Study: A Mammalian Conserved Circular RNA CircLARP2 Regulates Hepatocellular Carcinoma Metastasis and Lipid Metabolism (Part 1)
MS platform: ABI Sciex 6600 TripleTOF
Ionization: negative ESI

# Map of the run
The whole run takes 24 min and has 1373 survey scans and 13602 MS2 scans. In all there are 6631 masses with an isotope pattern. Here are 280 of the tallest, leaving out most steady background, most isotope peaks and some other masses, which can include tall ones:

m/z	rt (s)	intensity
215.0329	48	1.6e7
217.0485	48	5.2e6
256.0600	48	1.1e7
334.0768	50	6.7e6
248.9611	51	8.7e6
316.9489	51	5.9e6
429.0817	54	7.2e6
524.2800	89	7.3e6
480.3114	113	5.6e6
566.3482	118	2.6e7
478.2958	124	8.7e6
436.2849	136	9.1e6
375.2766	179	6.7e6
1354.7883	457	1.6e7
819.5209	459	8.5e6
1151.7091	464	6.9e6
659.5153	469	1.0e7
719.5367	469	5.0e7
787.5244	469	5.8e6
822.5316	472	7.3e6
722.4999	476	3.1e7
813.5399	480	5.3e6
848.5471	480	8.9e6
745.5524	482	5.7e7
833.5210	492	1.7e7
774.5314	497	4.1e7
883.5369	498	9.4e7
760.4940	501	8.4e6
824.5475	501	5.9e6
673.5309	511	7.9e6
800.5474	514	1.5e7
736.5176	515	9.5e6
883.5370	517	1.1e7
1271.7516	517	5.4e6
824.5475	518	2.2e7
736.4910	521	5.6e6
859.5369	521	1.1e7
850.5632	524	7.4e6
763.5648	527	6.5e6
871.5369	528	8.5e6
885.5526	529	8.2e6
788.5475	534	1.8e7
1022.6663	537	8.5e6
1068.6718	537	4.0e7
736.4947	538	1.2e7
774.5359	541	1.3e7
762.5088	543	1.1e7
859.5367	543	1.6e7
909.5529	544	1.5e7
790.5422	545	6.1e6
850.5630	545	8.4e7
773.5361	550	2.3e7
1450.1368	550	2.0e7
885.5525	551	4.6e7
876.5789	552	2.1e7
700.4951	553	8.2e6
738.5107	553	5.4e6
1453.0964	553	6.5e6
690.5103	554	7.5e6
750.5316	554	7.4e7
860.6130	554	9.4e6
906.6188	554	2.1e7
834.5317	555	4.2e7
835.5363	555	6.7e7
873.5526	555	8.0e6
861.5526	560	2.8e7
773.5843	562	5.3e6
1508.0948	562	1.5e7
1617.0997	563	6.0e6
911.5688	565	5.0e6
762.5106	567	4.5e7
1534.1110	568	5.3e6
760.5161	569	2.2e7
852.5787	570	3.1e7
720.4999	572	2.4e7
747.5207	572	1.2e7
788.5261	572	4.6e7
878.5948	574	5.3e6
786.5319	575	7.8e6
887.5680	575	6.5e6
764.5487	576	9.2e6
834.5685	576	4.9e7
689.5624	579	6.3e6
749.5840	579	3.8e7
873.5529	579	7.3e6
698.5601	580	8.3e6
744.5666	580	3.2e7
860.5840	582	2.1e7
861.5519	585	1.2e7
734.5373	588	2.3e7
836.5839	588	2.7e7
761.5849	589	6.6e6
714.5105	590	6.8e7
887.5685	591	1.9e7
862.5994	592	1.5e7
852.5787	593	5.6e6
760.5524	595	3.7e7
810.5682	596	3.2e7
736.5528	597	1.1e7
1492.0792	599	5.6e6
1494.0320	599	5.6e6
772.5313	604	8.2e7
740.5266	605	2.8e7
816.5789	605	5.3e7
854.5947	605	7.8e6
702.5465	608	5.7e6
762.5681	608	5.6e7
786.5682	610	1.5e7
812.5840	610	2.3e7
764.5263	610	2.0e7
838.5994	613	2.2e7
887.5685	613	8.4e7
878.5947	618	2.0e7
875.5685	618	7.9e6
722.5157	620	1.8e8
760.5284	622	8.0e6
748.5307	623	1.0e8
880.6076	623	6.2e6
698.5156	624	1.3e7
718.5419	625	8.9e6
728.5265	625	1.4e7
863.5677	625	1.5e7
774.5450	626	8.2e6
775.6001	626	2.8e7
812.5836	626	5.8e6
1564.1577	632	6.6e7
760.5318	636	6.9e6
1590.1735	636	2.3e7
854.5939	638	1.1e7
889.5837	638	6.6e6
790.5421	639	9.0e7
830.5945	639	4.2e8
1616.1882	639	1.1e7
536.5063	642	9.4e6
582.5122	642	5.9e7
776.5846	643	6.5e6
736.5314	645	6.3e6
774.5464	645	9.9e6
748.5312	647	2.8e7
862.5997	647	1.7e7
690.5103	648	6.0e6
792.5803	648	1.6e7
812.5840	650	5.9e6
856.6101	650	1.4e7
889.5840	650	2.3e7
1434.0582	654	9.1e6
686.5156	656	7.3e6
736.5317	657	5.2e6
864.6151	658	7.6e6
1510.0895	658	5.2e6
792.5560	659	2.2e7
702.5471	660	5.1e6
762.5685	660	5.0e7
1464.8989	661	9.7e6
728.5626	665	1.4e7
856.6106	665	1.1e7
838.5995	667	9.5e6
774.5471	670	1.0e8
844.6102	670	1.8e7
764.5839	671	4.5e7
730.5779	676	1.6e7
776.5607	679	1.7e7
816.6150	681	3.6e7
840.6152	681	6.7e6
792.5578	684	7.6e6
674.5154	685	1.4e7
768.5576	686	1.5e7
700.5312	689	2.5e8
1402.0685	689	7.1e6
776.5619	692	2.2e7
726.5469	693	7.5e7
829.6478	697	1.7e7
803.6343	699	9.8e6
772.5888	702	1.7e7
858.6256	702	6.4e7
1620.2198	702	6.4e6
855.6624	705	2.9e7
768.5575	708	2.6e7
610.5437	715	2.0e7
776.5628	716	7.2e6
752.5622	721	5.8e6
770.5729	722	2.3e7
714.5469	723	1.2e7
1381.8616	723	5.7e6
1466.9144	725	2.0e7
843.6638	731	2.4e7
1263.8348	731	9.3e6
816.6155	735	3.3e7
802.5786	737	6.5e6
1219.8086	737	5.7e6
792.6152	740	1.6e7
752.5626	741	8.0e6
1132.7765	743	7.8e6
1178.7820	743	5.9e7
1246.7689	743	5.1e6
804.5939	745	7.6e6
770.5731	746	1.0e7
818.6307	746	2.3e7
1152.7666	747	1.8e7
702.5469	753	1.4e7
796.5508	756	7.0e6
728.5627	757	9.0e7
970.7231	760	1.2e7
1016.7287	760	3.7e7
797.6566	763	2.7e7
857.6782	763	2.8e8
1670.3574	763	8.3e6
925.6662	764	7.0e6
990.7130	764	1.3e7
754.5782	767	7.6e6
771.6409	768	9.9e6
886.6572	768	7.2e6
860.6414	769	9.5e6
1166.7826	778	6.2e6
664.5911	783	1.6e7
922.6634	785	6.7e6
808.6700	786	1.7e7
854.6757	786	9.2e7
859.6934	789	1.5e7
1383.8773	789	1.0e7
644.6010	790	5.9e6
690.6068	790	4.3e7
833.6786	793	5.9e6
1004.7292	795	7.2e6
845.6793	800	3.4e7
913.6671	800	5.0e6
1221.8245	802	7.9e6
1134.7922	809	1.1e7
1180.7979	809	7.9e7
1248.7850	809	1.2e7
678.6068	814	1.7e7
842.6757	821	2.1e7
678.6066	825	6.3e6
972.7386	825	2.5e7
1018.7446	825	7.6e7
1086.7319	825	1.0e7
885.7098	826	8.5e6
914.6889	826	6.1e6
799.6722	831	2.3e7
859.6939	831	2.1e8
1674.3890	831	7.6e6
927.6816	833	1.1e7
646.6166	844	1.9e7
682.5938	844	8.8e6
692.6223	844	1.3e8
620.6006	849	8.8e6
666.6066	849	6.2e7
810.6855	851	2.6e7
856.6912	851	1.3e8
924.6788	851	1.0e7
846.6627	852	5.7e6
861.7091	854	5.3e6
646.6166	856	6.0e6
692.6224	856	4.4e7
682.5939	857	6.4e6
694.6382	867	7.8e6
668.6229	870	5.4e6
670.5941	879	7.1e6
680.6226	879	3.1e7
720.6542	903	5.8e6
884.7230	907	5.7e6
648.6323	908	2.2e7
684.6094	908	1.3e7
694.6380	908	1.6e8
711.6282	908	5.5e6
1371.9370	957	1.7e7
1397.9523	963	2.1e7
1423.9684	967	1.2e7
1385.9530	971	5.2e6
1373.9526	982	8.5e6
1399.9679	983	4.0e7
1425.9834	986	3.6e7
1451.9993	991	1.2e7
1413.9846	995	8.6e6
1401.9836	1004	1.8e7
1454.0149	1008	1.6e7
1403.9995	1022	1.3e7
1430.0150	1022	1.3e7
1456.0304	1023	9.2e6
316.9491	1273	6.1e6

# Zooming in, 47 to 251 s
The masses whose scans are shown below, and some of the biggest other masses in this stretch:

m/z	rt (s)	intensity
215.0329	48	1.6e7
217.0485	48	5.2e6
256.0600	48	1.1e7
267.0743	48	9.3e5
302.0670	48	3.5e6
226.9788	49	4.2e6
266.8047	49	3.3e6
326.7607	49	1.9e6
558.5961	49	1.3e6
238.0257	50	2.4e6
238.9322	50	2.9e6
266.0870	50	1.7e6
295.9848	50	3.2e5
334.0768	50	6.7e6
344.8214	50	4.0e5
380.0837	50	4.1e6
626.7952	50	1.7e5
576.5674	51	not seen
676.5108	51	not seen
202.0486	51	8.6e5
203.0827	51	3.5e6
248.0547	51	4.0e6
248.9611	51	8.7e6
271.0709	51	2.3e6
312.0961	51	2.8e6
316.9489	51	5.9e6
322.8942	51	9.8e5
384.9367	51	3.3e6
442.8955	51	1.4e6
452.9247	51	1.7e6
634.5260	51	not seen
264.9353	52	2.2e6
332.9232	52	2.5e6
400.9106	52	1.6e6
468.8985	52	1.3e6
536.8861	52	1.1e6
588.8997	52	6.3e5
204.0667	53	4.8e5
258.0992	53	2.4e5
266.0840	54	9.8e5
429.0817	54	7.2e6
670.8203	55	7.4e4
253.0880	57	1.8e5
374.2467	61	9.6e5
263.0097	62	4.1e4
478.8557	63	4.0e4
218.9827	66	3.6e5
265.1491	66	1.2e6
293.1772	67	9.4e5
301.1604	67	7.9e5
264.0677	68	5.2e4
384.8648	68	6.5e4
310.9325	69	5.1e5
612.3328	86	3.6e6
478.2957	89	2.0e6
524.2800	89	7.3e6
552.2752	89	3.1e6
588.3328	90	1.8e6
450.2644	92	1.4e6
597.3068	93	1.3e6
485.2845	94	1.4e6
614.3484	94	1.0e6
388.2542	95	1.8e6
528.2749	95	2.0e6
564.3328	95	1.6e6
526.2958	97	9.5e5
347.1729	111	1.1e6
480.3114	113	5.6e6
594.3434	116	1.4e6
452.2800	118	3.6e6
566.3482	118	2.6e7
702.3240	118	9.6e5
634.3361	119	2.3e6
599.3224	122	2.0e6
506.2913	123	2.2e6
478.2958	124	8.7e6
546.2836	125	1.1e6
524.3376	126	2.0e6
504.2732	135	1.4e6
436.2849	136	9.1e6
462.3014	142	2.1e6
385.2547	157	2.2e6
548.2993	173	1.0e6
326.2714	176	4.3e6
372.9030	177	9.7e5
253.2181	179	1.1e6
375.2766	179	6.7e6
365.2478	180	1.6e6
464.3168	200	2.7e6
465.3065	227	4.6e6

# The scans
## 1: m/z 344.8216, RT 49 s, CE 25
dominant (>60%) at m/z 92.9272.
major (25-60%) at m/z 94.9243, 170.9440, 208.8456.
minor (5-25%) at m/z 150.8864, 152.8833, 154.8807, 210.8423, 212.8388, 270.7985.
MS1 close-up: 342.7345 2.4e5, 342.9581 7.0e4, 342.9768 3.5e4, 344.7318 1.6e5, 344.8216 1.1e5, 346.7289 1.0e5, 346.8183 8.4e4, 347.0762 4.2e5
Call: Likely inorganic or metal-containing ion. Confidence 0.65. The spectrum may be mixed.

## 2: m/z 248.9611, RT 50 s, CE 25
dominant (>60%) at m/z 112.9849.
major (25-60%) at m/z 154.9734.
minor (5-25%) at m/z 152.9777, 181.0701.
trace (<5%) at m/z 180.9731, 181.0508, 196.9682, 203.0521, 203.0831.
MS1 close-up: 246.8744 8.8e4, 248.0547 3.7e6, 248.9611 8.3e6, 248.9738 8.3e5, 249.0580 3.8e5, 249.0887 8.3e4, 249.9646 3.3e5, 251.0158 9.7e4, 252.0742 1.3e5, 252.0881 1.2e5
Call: Likely inorganic or metal-containing ion. Confidence 0.80.

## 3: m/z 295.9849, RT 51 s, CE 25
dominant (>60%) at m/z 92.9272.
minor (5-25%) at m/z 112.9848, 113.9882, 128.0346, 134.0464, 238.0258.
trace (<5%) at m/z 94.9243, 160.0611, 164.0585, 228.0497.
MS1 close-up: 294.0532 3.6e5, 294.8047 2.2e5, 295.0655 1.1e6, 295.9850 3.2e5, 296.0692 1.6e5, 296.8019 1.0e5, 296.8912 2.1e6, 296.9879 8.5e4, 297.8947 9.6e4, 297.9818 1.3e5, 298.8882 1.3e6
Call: Likely inorganic or metal-containing ion. Confidence 0.80.

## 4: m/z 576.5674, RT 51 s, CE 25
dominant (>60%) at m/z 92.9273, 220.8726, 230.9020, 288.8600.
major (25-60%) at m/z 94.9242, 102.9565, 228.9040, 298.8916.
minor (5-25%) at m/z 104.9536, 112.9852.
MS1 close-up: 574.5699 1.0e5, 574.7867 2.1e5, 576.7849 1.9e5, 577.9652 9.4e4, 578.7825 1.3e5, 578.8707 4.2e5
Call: Likely inorganic or metal-containing ion. Confidence 0.65.

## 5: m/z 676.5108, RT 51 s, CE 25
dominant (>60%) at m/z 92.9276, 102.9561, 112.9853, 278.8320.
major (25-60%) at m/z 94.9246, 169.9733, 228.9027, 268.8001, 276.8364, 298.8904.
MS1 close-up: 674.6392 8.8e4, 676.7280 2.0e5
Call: Likely inorganic or metal-containing ion. Confidence 0.65.

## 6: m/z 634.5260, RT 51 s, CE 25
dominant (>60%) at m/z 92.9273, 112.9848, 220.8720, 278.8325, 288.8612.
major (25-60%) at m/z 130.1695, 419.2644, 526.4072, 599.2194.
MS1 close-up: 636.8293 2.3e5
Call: Likely inorganic or metal-containing ion. Confidence 0.65.

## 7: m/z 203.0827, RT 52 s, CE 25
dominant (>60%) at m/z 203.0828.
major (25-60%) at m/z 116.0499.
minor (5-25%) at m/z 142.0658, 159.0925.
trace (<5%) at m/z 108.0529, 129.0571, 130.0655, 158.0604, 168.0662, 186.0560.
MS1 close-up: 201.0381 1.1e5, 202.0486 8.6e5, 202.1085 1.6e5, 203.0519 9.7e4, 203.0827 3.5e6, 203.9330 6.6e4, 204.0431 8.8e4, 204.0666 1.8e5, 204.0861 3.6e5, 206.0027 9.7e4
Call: Tryptophan, NC(Cc1c[nH]c2ccccc12)C(=O)O; C11H12N2O2, [M-H]-. No standard was run. Confidence 0.97.
Annotated peaks: 203.0828 C11H11N2O2- precursor; 186.0560 C11H8NO2- (loss of NH3); 159.0925 C10H11N2- (loss of CO2); 142.0658 C10H8N- (loss of CH3NO2); 116.0499 C8H6N- (loss of C3H5NO2)
Structure candidates for C11H12N2O2 [M-H]-, most likely first: Tryptophan, NC(Cc1c[nH]c2ccccc12)C(=O)O: 0.97; other: 0.03

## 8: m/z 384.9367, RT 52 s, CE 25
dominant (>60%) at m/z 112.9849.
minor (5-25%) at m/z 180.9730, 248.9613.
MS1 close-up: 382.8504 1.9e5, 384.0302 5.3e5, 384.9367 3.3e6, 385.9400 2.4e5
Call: Probably not a sample metabolite as such: salt cluster ion, C6O6F9Na2-. Confidence 0.96.

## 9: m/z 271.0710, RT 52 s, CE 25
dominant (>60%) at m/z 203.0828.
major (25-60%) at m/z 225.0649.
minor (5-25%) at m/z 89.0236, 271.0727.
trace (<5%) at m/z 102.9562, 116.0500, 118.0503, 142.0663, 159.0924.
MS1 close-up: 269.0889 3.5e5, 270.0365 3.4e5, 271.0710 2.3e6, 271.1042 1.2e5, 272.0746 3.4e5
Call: Appears at about the same time as scan 7, and together they fit one molecule, C11H12N2O2, as [M-H]- there and [M-H+HCOONa]- here. That would make the ion C12H12N2NaO4-.
Annotated peaks: 271.0727 C12H12N2NaO4- precursor; 225.0649 C11H10N2NaO2- (loss of CH2O2); 203.0828 C11H11N2O2- (loss of CHNaO2)

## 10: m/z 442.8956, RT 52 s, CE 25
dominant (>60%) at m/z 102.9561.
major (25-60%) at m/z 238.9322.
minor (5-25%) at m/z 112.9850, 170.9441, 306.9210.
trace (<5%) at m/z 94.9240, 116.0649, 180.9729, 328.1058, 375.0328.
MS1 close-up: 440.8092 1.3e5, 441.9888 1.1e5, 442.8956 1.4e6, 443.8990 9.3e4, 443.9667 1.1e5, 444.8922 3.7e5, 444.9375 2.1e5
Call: Likely inorganic or metal-containing ion. Confidence 0.80.

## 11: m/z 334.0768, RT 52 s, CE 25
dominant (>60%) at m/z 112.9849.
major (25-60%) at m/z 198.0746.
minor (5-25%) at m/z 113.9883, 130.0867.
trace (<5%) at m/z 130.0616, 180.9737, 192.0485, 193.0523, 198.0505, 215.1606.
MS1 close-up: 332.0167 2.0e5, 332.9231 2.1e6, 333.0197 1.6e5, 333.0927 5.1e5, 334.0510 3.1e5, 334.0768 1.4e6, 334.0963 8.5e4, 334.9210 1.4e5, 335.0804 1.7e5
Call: Best ion formula, uncertain: C11H13N5NaO6-. This ion alone may not settle the call.

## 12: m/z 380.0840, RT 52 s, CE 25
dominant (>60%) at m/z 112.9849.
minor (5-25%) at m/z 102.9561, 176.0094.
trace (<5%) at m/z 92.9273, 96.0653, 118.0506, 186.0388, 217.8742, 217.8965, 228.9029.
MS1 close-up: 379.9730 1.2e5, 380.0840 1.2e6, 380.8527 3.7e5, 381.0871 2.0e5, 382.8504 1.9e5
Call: Best ion formula, uncertain: C12H15N5NaO8-. This ion alone may not settle the call.

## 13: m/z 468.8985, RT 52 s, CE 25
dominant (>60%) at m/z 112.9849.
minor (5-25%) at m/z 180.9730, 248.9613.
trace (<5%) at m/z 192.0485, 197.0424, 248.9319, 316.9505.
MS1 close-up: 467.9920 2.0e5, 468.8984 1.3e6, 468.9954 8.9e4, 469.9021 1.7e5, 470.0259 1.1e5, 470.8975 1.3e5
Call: Probably not a sample metabolite as such: salt cluster ion, C7H3O10F6Na3K-. Confidence 0.67.

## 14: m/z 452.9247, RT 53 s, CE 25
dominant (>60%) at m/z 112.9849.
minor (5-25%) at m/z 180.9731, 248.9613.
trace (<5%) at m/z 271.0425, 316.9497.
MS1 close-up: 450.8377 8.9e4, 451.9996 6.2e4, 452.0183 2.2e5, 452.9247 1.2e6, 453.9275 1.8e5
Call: Likely inorganic or metal-containing ion. Confidence 0.80.

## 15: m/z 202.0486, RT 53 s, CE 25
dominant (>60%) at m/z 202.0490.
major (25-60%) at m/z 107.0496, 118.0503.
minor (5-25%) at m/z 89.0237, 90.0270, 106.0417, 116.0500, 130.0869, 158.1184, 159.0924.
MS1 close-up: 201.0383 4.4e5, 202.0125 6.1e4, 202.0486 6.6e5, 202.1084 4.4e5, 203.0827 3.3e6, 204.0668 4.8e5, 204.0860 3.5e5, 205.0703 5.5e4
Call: No confident formula. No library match.

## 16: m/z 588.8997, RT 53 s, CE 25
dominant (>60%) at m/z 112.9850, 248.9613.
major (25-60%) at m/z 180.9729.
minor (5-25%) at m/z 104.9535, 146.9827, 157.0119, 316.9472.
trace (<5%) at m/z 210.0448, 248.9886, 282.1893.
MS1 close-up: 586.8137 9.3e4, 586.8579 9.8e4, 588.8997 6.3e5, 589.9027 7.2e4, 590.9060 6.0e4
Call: Likely inorganic or metal-containing ion. Confidence 0.80.

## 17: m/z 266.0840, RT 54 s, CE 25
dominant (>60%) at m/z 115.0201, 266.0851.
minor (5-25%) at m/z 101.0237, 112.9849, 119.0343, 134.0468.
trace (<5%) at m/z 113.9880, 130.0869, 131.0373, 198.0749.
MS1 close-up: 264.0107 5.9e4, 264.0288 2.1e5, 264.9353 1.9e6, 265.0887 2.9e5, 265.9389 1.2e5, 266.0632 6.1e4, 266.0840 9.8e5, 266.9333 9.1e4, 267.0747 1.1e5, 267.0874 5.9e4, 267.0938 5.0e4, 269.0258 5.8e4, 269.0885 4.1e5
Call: Formula candidates: C13H13FNO4-, score 0.10. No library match.

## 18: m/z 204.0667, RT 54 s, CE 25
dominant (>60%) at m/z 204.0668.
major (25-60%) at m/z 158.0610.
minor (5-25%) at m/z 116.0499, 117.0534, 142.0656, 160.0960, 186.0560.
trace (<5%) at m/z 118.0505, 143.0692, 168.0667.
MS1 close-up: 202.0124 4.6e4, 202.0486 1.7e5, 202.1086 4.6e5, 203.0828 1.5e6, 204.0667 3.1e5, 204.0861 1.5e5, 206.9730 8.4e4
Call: Ion formula C11H10NO3-; adduct and structure open. Confidence 0.92.
Annotated peaks: 204.0668 C11H10NO3- precursor; 186.0560 C11H8NO2- (loss of H2O); 158.0610 C10H8NO- (loss of CH2O2); 116.0499 C8H6N- (loss of C3H4O3)

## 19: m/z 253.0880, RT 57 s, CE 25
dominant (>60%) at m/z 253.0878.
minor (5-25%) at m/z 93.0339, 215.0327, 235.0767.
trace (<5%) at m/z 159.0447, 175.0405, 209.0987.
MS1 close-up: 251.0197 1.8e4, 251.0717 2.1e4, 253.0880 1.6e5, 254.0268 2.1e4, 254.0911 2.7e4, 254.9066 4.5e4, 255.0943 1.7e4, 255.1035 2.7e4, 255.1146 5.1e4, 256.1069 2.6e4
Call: C16H13O3-; most likely C16H14O3 as [M-H]-. No structure assigned. Confidence 0.99.
Annotated peaks: 253.0878 C16H13O3- precursor; 235.0767 C16H11O2- (loss of H2O); 209.0987 C15H13O- (loss of CO2); 175.0405 C10H7O3- (loss of C6H6); 159.0447 C10H7O2- (loss of C6H6O); 93.0339 C6H5O-

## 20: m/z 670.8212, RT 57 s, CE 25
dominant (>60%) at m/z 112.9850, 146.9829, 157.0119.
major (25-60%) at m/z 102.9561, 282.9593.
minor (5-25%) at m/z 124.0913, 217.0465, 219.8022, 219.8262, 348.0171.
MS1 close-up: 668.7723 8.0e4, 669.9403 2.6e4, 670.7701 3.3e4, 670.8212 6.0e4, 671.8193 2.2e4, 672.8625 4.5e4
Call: Likely inorganic or metal-containing ion. Confidence 0.65.

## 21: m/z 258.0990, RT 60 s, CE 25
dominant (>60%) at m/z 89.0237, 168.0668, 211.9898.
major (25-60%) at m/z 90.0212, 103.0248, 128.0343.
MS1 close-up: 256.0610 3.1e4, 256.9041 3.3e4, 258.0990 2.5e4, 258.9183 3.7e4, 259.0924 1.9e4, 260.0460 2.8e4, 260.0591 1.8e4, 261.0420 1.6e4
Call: Ion formula C11H16NO6-; adduct and structure open. This scan alone may not settle the call.

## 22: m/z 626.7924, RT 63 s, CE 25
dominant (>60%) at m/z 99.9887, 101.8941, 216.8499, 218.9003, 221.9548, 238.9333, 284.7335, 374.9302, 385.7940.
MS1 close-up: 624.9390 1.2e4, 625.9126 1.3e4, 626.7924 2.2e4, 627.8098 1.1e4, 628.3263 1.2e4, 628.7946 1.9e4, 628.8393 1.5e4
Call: Likely inorganic or metal-containing ion. Confidence 0.65.

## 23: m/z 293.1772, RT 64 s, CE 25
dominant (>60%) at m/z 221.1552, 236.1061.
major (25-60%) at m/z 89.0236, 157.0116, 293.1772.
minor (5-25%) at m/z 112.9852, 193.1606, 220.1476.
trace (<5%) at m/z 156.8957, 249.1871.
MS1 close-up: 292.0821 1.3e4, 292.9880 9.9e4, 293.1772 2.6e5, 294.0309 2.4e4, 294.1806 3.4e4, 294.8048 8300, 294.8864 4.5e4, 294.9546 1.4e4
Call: C17H25O4-; most likely C17H26O4 as [M-H]-. No structure assigned. Confidence 0.97.
Annotated peaks: 293.1772 C17H25O4- precursor; 249.1871 C16H25O2- (loss of CO2); 236.1061 C13H16O4-•; 221.1552 C14H21O2- (loss of C3H4O2); 220.1476 C14H20O2-•; 193.1606 C13H21O-

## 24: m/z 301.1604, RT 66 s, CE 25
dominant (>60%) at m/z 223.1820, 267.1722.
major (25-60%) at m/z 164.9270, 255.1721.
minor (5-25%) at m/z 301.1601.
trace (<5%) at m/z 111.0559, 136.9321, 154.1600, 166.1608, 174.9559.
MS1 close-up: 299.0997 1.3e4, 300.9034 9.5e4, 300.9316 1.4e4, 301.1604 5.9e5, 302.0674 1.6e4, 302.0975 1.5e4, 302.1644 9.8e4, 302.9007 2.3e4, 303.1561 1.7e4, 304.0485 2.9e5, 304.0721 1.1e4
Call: C14H25N2O3S-; most likely C14H26N2O3S as [M-H]-. No structure assigned. Confidence 0.96.
Annotated peaks: 301.1601 C14H25N2O3S- precursor; 267.1722 C14H23N2O3- (loss of H2S); 255.1721 C13H23N2O3- (loss of CH2S); 223.1820 C13H23N2O- (loss of CH2O2S)
Structure candidates for C14H26N2O3S [M-H]-, most likely first: 2-[(2-octyl-1,3-thiazolidine-4-carbonyl)amino]acetic acid, CCCCCCCCC1NC(C(=O)NCC(=O)O)CS1: 0.10; other: 0.90

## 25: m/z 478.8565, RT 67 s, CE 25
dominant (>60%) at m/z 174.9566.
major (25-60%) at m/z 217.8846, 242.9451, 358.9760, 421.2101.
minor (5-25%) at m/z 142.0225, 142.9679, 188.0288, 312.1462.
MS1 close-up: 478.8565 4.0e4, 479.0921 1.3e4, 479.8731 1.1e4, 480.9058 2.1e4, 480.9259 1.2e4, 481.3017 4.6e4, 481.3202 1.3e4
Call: Likely inorganic or metal-containing ion. Confidence 0.65.

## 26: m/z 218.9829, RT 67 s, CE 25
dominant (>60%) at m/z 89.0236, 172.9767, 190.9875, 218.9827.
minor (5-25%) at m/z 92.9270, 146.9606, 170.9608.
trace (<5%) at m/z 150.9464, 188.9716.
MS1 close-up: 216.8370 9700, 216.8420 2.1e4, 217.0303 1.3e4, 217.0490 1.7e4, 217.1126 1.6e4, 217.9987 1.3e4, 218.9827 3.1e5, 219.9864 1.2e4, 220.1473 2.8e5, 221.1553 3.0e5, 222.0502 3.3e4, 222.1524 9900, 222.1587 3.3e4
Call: Likely inorganic or metal-containing ion. Confidence 0.80.

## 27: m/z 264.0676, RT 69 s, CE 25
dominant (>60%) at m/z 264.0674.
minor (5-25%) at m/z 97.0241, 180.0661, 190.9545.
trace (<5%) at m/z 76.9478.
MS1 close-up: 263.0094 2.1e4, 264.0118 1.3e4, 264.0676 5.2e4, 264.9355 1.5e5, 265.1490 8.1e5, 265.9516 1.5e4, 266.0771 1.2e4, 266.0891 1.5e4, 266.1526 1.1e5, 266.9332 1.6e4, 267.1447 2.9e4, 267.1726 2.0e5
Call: Best ion formula, uncertain: C16H10NO3-. This scan alone may not settle the call.

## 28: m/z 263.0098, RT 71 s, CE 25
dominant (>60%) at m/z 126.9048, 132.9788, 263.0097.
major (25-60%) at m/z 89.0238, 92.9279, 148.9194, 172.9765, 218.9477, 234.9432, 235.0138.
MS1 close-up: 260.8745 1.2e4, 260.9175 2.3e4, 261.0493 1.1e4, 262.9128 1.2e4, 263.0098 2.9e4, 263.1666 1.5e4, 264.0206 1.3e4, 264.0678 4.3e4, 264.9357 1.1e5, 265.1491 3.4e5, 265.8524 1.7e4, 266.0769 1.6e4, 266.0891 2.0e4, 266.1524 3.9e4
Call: Likely inorganic or metal-containing ion. Confidence 0.65.

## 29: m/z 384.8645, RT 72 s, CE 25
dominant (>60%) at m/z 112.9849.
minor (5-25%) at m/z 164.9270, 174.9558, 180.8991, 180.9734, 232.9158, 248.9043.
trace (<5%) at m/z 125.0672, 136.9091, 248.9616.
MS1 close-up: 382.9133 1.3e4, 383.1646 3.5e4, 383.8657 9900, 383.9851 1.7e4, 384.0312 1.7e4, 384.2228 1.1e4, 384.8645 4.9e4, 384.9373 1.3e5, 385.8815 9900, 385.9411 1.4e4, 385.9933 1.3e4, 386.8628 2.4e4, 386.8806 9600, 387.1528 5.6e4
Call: Likely inorganic or metal-containing ion. Confidence 0.80. The spectrum may be mixed.

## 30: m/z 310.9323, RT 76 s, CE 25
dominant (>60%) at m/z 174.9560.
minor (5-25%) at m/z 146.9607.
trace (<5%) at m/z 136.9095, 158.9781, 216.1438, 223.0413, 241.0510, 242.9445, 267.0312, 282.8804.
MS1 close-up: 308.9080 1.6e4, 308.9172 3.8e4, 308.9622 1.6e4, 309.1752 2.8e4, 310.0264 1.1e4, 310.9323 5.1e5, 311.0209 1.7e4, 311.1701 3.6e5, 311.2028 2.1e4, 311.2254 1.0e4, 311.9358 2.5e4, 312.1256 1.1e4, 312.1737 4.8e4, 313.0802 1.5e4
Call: Likely inorganic or metal-containing ion. Confidence 0.80.

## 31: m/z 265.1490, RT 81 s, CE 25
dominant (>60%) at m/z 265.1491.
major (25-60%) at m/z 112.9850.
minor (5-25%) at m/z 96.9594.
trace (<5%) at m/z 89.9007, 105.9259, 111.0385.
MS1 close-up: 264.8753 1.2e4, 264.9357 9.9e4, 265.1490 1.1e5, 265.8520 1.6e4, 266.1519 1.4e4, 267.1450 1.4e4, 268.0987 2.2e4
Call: Likely inorganic or metal-containing ion. This scan alone may not settle the call. Confidence 0.78. The spectrum may be mixed.

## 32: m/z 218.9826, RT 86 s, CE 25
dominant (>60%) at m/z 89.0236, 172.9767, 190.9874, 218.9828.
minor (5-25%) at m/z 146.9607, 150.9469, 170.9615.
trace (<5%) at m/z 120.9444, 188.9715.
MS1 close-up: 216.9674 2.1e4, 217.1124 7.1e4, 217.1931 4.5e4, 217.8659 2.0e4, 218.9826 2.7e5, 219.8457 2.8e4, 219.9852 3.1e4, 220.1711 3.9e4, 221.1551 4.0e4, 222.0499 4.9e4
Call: Likely inorganic or metal-containing ion. Confidence 0.80.

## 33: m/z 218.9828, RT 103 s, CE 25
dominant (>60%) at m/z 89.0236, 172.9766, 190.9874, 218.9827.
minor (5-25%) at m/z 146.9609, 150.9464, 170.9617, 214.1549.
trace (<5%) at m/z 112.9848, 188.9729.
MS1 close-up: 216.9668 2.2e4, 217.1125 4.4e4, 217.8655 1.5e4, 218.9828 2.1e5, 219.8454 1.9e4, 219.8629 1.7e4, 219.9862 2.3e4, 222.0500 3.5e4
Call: Likely inorganic or metal-containing ion. Confidence 0.80.

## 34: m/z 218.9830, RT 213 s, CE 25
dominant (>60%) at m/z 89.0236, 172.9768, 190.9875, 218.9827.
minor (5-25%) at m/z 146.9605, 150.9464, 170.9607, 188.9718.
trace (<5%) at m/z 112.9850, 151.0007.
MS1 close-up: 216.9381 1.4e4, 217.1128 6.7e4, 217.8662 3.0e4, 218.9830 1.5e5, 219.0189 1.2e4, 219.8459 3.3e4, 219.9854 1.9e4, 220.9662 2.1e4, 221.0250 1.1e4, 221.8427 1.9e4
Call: Likely inorganic or metal-containing ion. Confidence 0.80.

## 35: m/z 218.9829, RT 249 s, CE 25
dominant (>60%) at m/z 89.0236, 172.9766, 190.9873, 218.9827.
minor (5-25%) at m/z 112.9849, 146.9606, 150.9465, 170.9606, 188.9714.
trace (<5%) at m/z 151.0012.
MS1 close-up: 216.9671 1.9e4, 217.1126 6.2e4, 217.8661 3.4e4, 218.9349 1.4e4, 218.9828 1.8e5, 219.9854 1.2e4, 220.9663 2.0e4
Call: Likely inorganic or metal-containing ion. Confidence 0.80.

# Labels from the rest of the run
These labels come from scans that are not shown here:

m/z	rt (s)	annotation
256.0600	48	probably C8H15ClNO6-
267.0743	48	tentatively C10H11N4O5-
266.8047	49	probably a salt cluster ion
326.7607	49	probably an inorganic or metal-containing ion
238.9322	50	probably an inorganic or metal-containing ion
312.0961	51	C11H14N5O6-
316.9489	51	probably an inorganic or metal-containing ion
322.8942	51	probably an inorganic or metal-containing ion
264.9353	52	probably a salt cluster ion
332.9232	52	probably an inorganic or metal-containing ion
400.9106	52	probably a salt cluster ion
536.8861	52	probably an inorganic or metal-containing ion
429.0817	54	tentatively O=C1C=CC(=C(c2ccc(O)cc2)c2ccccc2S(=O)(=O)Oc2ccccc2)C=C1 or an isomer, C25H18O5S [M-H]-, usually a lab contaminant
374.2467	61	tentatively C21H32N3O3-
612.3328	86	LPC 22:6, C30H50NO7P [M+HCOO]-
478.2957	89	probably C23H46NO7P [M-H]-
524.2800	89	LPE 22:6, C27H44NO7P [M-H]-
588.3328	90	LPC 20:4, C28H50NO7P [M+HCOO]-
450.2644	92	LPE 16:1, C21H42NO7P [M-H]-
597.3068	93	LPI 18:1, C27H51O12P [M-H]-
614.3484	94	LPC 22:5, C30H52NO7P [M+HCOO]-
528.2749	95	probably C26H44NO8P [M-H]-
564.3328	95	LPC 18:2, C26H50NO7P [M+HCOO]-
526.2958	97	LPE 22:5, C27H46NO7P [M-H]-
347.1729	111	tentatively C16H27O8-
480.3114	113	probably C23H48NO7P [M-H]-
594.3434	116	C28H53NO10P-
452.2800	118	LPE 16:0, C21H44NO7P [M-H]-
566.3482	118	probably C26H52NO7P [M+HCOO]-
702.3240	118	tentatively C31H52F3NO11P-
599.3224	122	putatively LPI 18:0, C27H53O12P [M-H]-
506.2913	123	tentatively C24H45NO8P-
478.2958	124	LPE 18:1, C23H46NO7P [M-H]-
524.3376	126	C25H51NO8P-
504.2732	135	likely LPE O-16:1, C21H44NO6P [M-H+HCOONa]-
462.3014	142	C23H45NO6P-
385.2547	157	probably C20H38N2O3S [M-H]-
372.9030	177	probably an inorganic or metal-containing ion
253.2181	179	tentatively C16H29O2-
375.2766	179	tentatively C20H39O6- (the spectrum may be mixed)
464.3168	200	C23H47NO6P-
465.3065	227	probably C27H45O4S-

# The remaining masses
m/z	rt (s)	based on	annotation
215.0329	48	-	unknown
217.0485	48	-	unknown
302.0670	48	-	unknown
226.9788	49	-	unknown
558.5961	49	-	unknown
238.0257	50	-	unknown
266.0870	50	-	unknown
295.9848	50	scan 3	probably an inorganic or metal-containing ion
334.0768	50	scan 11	tentatively C11H13N5NaO6-
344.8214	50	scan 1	probably an inorganic or metal-containing ion
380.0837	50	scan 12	tentatively C12H15N5NaO8-
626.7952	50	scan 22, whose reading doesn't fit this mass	unknown
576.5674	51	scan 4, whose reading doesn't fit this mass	unknown
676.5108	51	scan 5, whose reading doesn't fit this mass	unknown
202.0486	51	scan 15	unknown
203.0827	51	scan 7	Tryptophan, C11H12N2O2 [M-H]-
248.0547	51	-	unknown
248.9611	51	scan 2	probably an inorganic or metal-containing ion
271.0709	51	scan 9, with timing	probably [M-H+HCOONa]- of the molecule that gives 203.0827 (Tryptophan)
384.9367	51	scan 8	probably a salt cluster ion
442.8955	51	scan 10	probably an inorganic or metal-containing ion
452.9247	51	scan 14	probably an inorganic or metal-containing ion
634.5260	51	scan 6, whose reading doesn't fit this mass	unknown
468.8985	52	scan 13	probably a salt cluster ion
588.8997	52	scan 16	probably an inorganic or metal-containing ion
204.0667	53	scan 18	C11H10NO3-
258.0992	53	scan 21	probably C11H16NO6-
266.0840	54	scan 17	unknown
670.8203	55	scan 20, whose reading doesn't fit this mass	unknown
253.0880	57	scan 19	probably C16H14O3 [M-H]-
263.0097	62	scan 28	probably an inorganic or metal-containing ion
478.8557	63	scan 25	probably an inorganic or metal-containing ion
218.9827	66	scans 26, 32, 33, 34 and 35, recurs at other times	probably an inorganic or metal-containing ion (perhaps background, or a peak's tail)
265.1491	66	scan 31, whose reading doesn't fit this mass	unknown
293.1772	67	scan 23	probably C17H26O4 [M-H]-
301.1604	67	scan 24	probably C14H26N2O3S [M-H]-
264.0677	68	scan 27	tentatively C16H10NO3-
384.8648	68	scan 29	probably an inorganic or metal-containing ion
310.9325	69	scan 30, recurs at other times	probably an inorganic or metal-containing ion (perhaps background, or a peak's tail)
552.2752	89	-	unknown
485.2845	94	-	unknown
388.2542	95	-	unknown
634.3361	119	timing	probably [M+HCOO+HCOONa]- of the molecule that gives 566.3482 (C26H52NO7P)
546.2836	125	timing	probably [M-H+HCOONa]- of the molecule that gives 478.2958 (LPE 18:1)
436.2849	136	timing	probably [M-H]- of the molecule that gives 504.2732 (likely LPE O-16:1)
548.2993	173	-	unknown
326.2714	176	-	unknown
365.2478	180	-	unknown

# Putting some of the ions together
- At 51 s, 2 masses probably come from one molecule, Tryptophan (C11H12N2O2): 203.0827 [M-H]- and 271.0709 [M-H+HCOONa]-.
- At 118 s, 2 masses probably come from one molecule, C26H52NO7P: 566.3482 [M+HCOO]- and 634.3361 [M+HCOO+HCOONa]-.
- At 124 s, 2 masses probably come from one molecule, LPE 18:1 (C23H46NO7P): 478.2958 [M-H]- and 546.2836 [M-H+HCOONa]-.
- At 135 s, 2 masses probably come from one molecule, likely LPE O-16:1 (C21H44NO6P): 504.2732 [M-H+HCOONa]- and 436.2849 [M-H]-.